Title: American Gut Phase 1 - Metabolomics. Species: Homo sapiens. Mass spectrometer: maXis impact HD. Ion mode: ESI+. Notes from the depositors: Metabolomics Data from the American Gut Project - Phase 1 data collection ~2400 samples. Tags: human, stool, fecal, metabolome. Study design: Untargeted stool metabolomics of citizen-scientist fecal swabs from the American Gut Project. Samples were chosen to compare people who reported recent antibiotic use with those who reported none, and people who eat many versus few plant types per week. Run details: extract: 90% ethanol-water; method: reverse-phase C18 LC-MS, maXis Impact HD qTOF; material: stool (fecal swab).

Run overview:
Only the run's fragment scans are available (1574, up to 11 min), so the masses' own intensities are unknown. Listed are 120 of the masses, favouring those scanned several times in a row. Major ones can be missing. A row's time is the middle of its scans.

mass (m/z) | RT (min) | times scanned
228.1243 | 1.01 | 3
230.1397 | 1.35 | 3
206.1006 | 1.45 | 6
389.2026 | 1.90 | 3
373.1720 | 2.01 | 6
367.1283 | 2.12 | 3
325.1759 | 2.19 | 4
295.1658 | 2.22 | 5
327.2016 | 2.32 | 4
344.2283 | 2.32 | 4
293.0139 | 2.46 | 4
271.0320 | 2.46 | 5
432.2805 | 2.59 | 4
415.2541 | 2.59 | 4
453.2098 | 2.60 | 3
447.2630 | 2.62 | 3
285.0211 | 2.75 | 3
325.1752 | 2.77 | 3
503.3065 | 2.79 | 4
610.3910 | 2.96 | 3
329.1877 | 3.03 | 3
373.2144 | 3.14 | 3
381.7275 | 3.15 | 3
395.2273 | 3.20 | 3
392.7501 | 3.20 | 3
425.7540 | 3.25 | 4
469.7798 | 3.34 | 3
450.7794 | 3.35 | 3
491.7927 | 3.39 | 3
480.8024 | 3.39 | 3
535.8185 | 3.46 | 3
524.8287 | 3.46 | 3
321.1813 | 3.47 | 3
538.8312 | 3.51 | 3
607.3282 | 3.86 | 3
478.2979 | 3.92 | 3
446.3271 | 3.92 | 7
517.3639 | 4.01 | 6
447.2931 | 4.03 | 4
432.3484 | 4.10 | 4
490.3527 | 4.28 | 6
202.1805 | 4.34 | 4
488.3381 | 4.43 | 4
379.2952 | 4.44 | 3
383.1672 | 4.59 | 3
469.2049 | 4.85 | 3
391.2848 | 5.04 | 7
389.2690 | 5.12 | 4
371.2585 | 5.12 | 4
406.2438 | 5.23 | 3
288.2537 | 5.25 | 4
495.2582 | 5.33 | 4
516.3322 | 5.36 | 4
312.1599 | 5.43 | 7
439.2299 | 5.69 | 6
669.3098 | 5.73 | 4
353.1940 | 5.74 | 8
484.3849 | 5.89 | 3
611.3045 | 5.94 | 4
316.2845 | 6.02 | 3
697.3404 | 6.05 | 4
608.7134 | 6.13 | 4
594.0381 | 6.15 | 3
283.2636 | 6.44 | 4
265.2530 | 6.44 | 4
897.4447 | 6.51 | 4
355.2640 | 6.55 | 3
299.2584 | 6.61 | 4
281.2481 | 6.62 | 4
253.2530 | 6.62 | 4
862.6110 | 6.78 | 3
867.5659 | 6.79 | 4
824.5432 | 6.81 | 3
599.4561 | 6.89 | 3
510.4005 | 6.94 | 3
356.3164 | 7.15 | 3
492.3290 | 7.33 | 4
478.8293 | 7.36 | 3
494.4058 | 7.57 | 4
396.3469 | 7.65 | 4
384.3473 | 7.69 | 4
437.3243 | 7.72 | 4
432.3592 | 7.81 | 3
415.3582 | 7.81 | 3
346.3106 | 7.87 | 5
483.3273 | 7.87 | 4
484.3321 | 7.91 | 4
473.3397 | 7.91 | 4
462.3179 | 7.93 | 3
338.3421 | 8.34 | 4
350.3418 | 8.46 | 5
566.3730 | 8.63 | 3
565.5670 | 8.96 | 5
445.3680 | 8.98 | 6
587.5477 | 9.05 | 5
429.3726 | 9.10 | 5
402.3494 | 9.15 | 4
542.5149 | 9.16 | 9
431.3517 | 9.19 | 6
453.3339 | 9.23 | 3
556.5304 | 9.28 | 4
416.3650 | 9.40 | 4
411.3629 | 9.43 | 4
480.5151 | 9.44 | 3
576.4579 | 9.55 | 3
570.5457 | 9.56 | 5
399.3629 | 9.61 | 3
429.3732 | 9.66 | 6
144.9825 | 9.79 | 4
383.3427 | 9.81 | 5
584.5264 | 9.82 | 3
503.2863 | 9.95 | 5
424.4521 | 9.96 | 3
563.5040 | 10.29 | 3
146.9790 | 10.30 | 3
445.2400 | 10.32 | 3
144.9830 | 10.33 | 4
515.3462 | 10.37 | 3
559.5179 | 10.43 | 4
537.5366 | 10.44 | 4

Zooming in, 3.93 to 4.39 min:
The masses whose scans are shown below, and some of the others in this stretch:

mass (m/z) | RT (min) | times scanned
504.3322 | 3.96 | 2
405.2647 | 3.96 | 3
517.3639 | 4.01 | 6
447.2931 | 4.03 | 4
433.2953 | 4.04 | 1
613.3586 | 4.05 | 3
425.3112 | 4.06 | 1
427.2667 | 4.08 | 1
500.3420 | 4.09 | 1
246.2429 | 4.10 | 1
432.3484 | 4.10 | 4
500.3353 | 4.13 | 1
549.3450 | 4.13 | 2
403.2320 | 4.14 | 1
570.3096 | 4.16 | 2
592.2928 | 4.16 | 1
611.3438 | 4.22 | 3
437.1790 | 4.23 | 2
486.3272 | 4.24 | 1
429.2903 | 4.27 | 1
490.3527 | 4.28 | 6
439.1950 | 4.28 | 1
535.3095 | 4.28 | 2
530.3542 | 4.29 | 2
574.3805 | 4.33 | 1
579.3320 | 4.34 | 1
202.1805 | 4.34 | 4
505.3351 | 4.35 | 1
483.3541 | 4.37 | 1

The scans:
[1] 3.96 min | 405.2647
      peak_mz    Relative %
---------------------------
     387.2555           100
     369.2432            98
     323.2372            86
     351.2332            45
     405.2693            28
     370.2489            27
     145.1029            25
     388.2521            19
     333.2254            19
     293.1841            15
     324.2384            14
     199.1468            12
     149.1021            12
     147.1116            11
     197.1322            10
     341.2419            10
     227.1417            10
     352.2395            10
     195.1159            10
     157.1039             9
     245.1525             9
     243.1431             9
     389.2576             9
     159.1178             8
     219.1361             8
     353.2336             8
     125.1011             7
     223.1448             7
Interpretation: Composition C24H37O5+; not identified further. A better scan would help confirm this.

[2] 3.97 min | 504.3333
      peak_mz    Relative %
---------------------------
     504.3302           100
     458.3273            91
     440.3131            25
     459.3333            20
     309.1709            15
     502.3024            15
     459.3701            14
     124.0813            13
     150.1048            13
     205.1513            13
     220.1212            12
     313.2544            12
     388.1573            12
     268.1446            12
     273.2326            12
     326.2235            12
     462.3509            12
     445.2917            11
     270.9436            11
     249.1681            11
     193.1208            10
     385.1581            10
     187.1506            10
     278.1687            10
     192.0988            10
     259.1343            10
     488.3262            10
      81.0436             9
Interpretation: Tentative composition C29H46NO6+. A better scan would help confirm this.

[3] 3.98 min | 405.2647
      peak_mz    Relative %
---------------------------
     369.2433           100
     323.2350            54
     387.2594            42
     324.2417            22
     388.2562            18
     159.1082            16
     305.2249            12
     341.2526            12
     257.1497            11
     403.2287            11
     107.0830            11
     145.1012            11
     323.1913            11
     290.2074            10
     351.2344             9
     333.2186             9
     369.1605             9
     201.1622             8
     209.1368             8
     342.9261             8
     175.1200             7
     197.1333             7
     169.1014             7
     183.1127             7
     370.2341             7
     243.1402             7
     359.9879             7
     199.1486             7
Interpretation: C24H37O5+; most likely C24H36O5 as [M+H]+. No structure assigned. Estimated probability 0.78.
Peaks: 145.1012 C11H13+; 169.1014 C13H13+; 197.1333 C15H17+; 199.1486 C15H19+; 305.2249 C23H29+; 323.2350 C23H31O+; 369.2433 C24H33O3+ loss of 2 H2O
Ranked candidates for C24H36O5 [M+H]+: 3alpha,11-Dihydroxy-12-oxo-5beta-chol-9(11)-en-24-oic Acid, CC(CCC(=O)O)C1CCC2C3CCC4CC(O)CCC4(C)C3=C(O)C(=O)C12C: 5%; 2beta,3beta-Dihydroxy-6-oxo-5alpha-chol-7-en-24-oic acid, CC(CCC(=O)O)C1CCC2C3=CC(=O)C4CC(O)C(O)CC4(C)C3CCC21C: 5%; something else: 90%

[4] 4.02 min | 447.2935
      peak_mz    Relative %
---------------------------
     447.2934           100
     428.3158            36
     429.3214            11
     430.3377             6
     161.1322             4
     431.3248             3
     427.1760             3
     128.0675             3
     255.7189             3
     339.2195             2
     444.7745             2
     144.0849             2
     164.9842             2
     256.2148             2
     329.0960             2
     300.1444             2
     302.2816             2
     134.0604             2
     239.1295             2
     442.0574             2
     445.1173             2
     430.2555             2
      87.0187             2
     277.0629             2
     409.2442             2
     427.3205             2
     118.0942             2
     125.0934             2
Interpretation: Tentative composition C21H44NaO8+. This ion alone may not settle the call.

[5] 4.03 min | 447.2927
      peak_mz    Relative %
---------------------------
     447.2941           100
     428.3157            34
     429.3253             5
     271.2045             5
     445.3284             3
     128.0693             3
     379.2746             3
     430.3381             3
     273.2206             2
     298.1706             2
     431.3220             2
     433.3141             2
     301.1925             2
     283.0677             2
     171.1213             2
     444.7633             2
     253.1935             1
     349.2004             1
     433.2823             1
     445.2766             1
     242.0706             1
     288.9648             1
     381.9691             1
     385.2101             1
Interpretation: Tentative composition C21H44NaO8+. This ion alone may not settle the call.

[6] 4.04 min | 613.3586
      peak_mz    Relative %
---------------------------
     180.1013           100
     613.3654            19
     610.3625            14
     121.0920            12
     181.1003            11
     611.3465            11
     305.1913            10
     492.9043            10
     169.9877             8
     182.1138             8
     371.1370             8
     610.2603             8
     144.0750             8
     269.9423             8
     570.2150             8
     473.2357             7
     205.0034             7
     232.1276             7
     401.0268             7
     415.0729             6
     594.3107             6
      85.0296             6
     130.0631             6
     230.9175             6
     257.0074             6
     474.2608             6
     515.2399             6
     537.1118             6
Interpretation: C33H49N4O7+; most likely C33H48N4O7 as [M+H]+. No structure assigned. A better scan would help confirm this. Estimated probability 0.70.
Peaks: 180.1013 C10H14NO2+; 181.1003 C14H13+; 182.1138 C5H16N3O4+; 305.1913 C22H25O+; 613.3654 precursor

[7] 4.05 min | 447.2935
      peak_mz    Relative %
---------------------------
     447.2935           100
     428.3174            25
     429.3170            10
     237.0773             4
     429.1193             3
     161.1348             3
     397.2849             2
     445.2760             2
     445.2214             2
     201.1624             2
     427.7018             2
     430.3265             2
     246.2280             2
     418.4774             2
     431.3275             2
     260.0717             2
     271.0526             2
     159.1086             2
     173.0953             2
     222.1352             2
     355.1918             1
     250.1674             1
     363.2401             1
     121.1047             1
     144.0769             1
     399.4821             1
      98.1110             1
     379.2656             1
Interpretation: Tentative composition C21H44NaO8+. This ion alone may not settle the call.

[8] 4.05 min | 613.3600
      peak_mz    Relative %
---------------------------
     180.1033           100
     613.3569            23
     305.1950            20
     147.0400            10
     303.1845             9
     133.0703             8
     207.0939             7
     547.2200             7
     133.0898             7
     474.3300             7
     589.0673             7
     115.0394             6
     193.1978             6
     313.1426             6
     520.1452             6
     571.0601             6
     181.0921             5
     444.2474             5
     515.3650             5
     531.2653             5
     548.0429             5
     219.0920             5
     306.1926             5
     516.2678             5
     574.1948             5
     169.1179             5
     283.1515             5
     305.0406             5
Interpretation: Tentative composition C33H49N4O7+.

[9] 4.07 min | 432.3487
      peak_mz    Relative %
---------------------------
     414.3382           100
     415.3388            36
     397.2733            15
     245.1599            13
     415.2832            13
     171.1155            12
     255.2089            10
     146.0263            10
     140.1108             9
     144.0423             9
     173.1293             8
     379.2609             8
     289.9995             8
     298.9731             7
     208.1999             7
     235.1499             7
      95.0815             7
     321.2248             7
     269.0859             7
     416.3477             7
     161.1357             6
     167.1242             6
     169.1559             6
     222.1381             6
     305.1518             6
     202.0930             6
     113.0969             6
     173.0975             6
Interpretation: Composition C27H46NO3+; not identified further. A better scan would help confirm this. Estimated probability 0.95.
Peaks: 113.0969 C7H13O+; 414.3382 C27H44NO2+ loss of H2O

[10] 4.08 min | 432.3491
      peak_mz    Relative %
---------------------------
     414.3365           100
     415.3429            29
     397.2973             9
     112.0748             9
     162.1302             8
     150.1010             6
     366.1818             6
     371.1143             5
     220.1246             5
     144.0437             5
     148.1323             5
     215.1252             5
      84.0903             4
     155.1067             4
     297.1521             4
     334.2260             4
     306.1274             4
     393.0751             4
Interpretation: Tentative composition C27H46NO3+. A better scan would help confirm this. Estimated probability 0.90.
Peaks: 112.0748 C6H10NO+; 144.0437 C9H6NO+; 148.1323 C7H18NO2+; 155.1067 C9H15O2+; 414.3365 C27H44NO2+ loss of H2O; 415.3429 C27H45NO2+•

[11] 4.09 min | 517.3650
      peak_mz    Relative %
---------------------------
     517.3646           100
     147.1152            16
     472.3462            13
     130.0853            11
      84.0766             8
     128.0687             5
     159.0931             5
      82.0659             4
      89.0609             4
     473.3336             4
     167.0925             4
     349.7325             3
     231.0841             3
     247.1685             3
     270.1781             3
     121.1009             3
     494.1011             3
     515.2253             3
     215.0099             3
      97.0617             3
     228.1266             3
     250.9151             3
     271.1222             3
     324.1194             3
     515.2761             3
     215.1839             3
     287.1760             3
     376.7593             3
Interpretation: By mass alone: 121.1009 C9H13+, 82.0659 C5H8N+.

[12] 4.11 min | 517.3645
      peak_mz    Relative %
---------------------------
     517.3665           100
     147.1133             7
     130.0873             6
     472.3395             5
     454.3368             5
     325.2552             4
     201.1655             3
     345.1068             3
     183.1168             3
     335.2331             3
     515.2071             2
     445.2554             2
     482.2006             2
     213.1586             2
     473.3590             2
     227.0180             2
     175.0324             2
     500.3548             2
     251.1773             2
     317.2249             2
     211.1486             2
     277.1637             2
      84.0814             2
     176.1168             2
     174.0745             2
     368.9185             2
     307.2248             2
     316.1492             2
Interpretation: Tentative composition C30H49N2O5+.

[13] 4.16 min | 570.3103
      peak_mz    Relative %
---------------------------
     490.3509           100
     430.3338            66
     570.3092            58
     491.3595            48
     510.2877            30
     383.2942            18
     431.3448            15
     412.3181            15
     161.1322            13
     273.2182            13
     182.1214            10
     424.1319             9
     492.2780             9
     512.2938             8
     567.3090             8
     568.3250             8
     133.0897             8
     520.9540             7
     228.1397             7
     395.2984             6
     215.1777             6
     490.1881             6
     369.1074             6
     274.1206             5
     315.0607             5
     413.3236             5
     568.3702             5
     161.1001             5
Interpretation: Tentative composition C29H48NO8S+. Estimated probability 0.84.
Peaks: 161.1001 C8H17OS+; 161.1322 C12H17+; 383.2942 C26H39O2+; 490.3509 C29H48NO5+ loss of SO3; 492.2780 C27H42NO5S+ loss of C2H6O3; 510.2877 C27H44NO6S+ loss of C2H4O2; 570.3092 precursor

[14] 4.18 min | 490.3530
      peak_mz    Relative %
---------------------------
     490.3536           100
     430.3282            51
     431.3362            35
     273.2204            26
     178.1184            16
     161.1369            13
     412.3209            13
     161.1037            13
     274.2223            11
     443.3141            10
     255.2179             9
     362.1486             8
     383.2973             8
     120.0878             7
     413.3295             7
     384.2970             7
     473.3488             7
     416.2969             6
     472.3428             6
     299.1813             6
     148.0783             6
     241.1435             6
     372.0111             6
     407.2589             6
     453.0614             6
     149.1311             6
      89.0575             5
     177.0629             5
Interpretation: Composition C29H48NO5+; not identified further.

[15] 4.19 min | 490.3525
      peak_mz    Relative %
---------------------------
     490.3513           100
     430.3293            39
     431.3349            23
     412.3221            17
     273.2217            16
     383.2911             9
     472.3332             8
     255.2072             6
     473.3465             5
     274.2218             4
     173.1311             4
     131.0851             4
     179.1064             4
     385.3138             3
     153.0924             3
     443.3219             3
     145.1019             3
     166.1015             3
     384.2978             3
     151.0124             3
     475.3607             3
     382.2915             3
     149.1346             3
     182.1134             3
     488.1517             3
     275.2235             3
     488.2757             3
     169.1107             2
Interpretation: Tentative composition C29H48NO5+. Estimated probability 0.77.
Peaks: 131.0851 C10H11+; 145.1019 C11H13+; 179.1064 C11H15O2+; 273.2217 C19H29O+; 412.3221 C27H42NO2+ loss of C2H6O3; 430.3293 C27H44NO3+ loss of C2H4O2; 490.3513 precursor

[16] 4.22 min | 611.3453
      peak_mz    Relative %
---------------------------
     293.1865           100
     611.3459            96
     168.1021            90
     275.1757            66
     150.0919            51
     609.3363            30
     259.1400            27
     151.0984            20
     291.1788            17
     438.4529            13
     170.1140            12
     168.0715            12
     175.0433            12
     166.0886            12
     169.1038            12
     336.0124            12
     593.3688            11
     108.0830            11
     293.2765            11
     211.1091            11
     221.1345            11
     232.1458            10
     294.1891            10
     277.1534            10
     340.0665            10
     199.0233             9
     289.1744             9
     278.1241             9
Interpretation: C33H47N4O7+; most likely C33H46N4O7 as [M+H]+. No structure assigned. A better scan would help confirm this. Estimated probability 0.75.
Peaks: 150.0919 C9H12NO+; 151.0984 C7H11N4+; 168.1021 C9H14NO2+; 199.0233 C8H7O6+; 211.1091 C13H13N3+•; 259.1400 C10H19N4O4+; 275.1757 C16H23N2O2+; 277.1534 C15H21N2O3+; 278.1241 C11H20NO7+; 289.1744 C13H25N2O5+; 293.1865 C16H25N2O3+; 611.3459 precursor

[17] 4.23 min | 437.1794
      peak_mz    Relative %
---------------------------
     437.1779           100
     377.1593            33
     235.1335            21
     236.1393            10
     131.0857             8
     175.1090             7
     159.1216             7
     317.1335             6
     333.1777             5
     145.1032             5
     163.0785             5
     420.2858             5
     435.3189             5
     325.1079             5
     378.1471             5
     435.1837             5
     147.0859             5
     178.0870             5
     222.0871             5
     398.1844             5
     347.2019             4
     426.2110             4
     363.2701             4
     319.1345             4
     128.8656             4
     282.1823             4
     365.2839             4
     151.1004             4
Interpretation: Composition C20H30NaO9+; not identified further. A better scan would help confirm this.

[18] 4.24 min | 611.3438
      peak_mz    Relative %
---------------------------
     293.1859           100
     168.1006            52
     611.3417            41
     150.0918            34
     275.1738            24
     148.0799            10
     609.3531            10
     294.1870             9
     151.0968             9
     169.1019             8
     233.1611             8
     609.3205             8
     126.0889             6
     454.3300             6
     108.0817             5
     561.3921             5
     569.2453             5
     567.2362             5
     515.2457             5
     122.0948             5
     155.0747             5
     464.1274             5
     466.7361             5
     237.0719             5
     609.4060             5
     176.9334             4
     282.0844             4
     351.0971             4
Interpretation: C33H47N4O7+; most likely C33H46N4O7 as [M+H]+. No structure assigned. A better scan would help confirm this. Estimated probability 0.79.
Peaks: 108.0817 C7H10N+; 150.0918 C9H12NO+; 168.1006 C7H12N4O+•; 233.1611 C9H21N4O3+; 237.0719 C7H13N2O7+; 275.1738 C16H23N2O2+; 293.1859 C16H25N2O3+; 351.0971 C19H15N2O5+; 611.3417 precursor

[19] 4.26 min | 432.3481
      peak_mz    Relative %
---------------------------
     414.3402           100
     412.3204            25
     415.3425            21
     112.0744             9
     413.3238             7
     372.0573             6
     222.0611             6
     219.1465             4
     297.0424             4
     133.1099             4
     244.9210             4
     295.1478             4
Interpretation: Composition C27H46NO3+; not identified further. A better scan would help confirm this.

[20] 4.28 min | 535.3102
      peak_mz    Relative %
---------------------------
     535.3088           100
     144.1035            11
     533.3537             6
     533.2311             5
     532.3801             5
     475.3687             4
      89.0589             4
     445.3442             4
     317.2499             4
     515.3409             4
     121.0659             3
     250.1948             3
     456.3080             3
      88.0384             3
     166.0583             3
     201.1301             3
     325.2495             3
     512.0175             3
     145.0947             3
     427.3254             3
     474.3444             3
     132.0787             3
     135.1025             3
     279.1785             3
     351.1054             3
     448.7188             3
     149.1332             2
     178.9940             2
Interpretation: Tentative composition C24H48NaO11+. This ion alone may not settle the call.

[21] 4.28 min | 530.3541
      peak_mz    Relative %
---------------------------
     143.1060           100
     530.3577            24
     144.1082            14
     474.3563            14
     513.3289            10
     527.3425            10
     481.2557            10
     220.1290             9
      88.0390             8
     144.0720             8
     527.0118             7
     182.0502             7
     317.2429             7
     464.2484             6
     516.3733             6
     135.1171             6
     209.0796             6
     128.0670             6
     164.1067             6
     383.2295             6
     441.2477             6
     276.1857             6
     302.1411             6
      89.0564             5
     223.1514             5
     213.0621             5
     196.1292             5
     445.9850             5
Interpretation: [M+NH4]+ of C24H48O11; best candidate, uncertain: CCCCCC(=O)OCCOCCOCCOCCOCCOCCOCCOCCOCCO. A better scan would help confirm this. Estimated probability 0.67.
Peaks: 135.1171 C10H15+; 143.1060 C8H15O2+; 164.1067 C10H14NO+; 209.0796 C11H13O4+; 383.2295 C17H35O9+; 513.3289 C24H49O11+ loss of NH3; 530.3577 precursor
Ranked candidates for C24H48O11 [M+NH4]+: CCCCCC(=O)OCCOCCOCCOCCOCCOCCOCCOCCOCCO: 67%; something else: 33%

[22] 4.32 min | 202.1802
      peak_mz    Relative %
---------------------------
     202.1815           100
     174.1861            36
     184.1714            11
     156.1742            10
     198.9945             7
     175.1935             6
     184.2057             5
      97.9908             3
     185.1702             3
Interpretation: C11H24NO2+; most likely C11H23NO2 as [M+H]+. No structure assigned. A better scan would help confirm this. Estimated probability 0.84.
Peaks: 156.1742 C10H22N+ loss of CH2O2; 174.1861 C10H24NO+ loss of CO; 202.1815 precursor

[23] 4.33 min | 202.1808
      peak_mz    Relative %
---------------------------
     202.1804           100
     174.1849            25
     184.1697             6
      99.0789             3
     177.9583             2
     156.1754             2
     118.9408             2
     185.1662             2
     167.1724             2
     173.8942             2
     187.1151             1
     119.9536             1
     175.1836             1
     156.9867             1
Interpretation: C11H24NO2+; most likely C11H23NO2 as [M+H]+. No structure assigned. Estimated probability 0.85.
Peaks: 156.1754 C10H22N+ loss of CH2O2; 174.1849 C10H24NO+ loss of CO; 184.1697 C11H22NO+ loss of H2O; 202.1804 precursor

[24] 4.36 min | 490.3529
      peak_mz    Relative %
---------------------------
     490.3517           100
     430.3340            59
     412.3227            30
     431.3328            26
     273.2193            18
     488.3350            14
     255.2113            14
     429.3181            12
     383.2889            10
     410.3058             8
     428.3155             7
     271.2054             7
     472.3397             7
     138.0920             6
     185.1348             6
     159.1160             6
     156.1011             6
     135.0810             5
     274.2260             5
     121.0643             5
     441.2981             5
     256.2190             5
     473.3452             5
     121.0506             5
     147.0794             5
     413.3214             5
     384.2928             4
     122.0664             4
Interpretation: C29H48NO5+; most likely C29H47NO5 as [M+H]+. No structure assigned. Estimated probability 0.84.
Peaks: 121.0643 C8H9O+; 135.0810 C9H11O+; 138.0920 C8H12NO+; 147.0794 C10H11O+; 156.1011 C8H14NO2+; 159.1160 C12H15+; 255.2113 C19H27+; 271.2054 C19H27O+; 410.3058 C27H40NO2+; 412.3227 C27H42NO2+ loss of C2H6O3; 428.3155 C27H42NO3+ loss of C2H6O2; 430.3340 C27H44NO3+ loss of C2H4O2; 441.2981 C28H41O4+; 472.3397 C29H46NO4+ loss of H2O; 490.3517 precursor
Ranked candidates for C29H47NO5 [M+H]+: CC(=O)OC1CC(CO)CNC12OC1CC3C4CCC5CC(O)CCC5(C)C4CCC3(C)C1C2C (in silico): 10%; CC(=O)OC1CCC2(C)C(CCC3C2CCC2(C)C3CC3OC4(NCC(CO)CC4O)C(C)C32)C1 (in silico): 3%; something else: 87%

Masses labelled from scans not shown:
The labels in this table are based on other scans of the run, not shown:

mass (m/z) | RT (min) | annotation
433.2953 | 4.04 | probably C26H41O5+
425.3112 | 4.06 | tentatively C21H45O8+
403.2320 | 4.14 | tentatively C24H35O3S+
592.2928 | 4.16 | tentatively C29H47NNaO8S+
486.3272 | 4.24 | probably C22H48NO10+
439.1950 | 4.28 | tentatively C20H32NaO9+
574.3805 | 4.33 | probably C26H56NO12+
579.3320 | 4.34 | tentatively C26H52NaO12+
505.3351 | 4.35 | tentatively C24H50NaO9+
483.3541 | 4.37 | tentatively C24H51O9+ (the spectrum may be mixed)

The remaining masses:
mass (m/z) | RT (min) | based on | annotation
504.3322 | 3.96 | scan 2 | tentatively C29H46NO6+
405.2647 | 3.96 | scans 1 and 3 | probably C24H36O5 [M+H]+
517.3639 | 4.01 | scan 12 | tentatively C30H49N2O5+
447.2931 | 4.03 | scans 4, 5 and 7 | tentatively C21H44NaO8+
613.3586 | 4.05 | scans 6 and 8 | probably C33H48N4O7 [M+H]+
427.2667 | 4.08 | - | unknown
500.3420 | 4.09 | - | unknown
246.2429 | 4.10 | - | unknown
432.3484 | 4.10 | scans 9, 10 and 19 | probably C27H46NO3+
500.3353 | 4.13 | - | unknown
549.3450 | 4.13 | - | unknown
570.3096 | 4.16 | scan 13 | tentatively C29H48NO8S+
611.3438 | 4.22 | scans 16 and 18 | probably C33H46N4O7 [M+H]+
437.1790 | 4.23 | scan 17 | probably C20H30NaO9+
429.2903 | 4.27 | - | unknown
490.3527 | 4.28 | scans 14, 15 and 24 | probably C29H47NO5 [M+H]+
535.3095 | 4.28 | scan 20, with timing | probably [M+Na]+ of the molecule that gives 530.3542 (tentatively CCCCCC(=O)OCCOCCOCCOCCOCCOCCOCCOCCOCCO), usually a lab contaminant
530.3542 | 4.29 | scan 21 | tentatively CCCCCC(=O)OCCOCCOCCOCCOCCOCCOCCOCCOCCO, C24H48O11 [M+NH4]+, usually a lab contaminant
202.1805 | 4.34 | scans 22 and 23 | probably C11H23NO2 [M+H]+

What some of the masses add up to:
- At 4.29 min, 2 masses probably come from one molecule, tentatively CCCCCC(=O)OCCOCCOCCOCCOCCOCCOCCOCCOCCO (C24H48O11), usually a lab contaminant: 530.3542 [M+NH4]+ and 535.3095 [M+Na]+.